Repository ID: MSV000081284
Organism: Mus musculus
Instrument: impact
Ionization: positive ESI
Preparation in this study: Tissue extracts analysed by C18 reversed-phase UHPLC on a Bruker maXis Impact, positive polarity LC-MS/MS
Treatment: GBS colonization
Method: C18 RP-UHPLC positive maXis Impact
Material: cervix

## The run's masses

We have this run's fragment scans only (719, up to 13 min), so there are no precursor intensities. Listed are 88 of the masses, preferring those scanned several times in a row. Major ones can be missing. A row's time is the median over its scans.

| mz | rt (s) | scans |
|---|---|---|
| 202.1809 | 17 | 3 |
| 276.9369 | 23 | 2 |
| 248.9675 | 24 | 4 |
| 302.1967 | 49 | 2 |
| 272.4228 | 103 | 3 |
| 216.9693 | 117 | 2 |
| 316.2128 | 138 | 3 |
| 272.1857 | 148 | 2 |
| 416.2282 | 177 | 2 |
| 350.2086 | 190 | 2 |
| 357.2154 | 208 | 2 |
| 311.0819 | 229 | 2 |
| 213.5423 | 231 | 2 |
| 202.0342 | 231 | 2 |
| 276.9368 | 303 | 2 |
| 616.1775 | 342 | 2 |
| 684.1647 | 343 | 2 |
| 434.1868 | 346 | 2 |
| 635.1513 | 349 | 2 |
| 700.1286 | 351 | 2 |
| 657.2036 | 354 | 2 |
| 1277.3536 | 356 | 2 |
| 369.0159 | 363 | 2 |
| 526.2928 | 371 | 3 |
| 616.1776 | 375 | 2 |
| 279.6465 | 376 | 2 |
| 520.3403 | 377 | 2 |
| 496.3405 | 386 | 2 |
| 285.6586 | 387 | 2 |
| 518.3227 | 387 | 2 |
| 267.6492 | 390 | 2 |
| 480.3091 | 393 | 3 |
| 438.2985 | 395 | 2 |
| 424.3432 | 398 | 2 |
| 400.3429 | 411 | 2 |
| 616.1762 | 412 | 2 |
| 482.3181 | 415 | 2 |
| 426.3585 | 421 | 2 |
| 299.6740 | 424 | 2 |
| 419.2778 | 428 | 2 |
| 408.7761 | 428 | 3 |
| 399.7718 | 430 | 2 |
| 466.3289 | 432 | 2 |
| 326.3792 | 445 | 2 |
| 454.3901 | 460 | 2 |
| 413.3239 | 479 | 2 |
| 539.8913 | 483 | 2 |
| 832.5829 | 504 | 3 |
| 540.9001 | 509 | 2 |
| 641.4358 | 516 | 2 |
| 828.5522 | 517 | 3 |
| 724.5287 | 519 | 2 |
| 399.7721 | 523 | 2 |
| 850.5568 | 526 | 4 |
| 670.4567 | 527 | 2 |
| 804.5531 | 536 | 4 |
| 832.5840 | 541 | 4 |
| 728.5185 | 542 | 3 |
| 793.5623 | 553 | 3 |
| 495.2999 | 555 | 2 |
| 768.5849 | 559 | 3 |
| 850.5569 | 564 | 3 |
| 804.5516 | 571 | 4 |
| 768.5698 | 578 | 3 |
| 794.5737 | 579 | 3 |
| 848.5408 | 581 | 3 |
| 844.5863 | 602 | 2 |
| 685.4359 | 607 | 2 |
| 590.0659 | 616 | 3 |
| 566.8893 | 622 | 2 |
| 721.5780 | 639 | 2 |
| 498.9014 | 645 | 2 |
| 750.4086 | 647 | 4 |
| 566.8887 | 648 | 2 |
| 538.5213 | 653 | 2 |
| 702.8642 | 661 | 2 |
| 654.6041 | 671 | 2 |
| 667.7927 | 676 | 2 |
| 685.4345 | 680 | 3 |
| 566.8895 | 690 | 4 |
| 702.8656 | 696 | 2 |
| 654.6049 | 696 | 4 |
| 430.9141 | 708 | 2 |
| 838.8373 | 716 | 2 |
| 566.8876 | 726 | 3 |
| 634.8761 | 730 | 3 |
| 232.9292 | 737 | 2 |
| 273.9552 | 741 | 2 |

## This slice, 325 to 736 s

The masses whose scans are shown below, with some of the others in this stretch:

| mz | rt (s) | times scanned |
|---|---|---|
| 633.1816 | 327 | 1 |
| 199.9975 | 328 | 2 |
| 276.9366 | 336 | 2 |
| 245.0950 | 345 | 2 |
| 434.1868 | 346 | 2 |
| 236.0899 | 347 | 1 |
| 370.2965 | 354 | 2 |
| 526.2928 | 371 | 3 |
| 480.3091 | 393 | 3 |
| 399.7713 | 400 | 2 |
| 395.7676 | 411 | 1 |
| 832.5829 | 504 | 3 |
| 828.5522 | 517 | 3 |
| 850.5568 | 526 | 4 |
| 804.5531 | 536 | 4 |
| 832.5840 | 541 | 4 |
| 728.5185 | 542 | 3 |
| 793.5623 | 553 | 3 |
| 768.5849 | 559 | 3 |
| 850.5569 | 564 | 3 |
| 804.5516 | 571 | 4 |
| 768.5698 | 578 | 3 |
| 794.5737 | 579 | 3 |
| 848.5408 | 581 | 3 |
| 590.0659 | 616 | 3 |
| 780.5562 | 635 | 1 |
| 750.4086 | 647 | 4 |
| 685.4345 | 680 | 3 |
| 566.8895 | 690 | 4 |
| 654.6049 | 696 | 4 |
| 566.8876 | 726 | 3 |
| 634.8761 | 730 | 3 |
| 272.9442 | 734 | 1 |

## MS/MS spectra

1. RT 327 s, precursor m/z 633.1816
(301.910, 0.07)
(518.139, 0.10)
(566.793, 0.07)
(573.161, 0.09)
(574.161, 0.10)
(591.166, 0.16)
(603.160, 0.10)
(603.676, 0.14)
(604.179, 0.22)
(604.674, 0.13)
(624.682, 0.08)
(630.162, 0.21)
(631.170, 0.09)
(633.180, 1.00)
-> Tentative composition C28H34NaO15+. A better scan would help confirm this.

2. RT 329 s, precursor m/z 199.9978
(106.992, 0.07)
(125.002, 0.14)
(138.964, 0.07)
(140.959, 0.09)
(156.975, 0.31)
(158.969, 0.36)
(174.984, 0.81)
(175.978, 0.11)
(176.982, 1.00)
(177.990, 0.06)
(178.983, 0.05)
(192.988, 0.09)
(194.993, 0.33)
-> Reads as inorganic or metal-containing ion.

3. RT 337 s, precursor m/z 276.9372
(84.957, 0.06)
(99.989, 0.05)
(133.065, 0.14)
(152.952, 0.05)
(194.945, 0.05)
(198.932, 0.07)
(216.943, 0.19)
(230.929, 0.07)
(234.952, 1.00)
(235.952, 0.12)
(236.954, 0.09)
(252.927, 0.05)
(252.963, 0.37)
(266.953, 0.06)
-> Reads as inorganic or metal-containing ion.

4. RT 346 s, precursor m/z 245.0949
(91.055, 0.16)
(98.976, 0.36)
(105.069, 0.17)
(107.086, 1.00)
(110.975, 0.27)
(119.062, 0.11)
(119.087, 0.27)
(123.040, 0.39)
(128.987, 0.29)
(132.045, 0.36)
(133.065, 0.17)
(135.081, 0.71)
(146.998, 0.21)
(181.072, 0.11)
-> No confident formula. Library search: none.

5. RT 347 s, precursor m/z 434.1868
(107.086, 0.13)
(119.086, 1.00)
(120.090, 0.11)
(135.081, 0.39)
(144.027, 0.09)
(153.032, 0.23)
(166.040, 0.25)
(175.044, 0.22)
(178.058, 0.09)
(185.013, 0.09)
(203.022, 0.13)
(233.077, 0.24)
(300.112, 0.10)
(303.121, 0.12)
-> No confident formula. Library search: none.

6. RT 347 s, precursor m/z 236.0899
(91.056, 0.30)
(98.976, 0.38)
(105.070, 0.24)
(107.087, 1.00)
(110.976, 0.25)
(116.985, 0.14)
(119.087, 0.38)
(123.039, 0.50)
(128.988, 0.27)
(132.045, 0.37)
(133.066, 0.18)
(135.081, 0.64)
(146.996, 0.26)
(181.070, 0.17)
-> No confident formula. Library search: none.

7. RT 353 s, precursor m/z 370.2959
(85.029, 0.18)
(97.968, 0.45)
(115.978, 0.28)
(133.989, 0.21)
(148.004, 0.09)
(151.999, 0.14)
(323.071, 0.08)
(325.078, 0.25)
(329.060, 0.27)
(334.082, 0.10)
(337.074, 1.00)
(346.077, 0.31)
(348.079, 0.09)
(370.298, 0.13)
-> The ion is C21H40NO4+. Some main peaks are unassigned, so the spectrum may be mixed.

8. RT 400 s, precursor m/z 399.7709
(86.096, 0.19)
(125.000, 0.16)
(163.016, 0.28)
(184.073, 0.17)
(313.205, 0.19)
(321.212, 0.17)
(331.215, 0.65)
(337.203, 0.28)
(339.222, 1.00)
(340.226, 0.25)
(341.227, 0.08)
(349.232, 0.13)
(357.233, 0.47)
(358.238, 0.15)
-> No confident formula. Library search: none.

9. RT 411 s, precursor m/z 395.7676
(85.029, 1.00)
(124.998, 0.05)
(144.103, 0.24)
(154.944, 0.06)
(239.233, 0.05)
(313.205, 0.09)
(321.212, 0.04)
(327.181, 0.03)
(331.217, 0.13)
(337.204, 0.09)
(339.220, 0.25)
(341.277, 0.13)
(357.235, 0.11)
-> No confident formula. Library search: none.

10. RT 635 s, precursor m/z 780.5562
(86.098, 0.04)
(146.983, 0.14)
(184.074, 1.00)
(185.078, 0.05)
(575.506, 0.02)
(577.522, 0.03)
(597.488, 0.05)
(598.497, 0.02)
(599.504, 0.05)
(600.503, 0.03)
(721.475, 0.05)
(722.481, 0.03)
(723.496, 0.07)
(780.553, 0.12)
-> Tentative composition C42H80NNaO8P+. Class: Glycerophospholipids.
Peaks:
  780.553 C42H80NNaO8P+ precursor
  723.496 C39H73NaO8P+ (C3H7N lost)
  146.983 C2H5NaO4P+

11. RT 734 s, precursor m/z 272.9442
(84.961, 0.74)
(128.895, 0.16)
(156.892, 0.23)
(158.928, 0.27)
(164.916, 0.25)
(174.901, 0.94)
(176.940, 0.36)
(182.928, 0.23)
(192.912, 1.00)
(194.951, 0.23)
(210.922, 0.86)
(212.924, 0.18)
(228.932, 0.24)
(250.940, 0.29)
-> Reads as inorganic or metal-containing ion.

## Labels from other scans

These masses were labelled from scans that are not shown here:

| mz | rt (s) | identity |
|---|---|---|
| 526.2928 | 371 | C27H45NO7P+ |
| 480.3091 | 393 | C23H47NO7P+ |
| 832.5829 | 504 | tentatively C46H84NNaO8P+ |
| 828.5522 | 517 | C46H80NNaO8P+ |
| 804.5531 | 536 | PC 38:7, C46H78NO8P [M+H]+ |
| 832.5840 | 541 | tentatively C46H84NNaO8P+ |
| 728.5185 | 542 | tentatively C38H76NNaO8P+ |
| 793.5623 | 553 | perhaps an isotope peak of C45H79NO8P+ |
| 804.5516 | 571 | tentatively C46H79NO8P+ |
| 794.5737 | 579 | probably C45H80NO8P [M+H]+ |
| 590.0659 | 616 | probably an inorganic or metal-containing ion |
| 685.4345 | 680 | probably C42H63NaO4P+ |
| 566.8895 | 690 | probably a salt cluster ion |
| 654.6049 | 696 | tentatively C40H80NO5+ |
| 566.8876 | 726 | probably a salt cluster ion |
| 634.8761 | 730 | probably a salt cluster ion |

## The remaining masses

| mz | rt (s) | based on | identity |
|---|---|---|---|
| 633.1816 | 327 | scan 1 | tentatively C28H34NaO15+ |
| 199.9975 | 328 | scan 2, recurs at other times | probably an inorganic or metal-containing ion (perhaps background, or a peak's tail) |
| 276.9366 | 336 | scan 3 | probably an inorganic or metal-containing ion |
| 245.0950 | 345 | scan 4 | unassigned |
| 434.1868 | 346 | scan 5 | unassigned |
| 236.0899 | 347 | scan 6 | unassigned |
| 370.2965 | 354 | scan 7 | probably C21H40NO4+ (the spectrum may be mixed) |
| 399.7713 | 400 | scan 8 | unassigned |
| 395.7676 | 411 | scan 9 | unassigned |
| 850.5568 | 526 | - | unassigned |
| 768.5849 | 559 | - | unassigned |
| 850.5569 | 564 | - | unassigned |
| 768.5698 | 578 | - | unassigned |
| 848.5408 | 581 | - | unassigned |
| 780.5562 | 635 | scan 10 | tentatively C42H80NNaO8P+ |
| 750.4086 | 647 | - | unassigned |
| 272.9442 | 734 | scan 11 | probably an inorganic or metal-containing ion |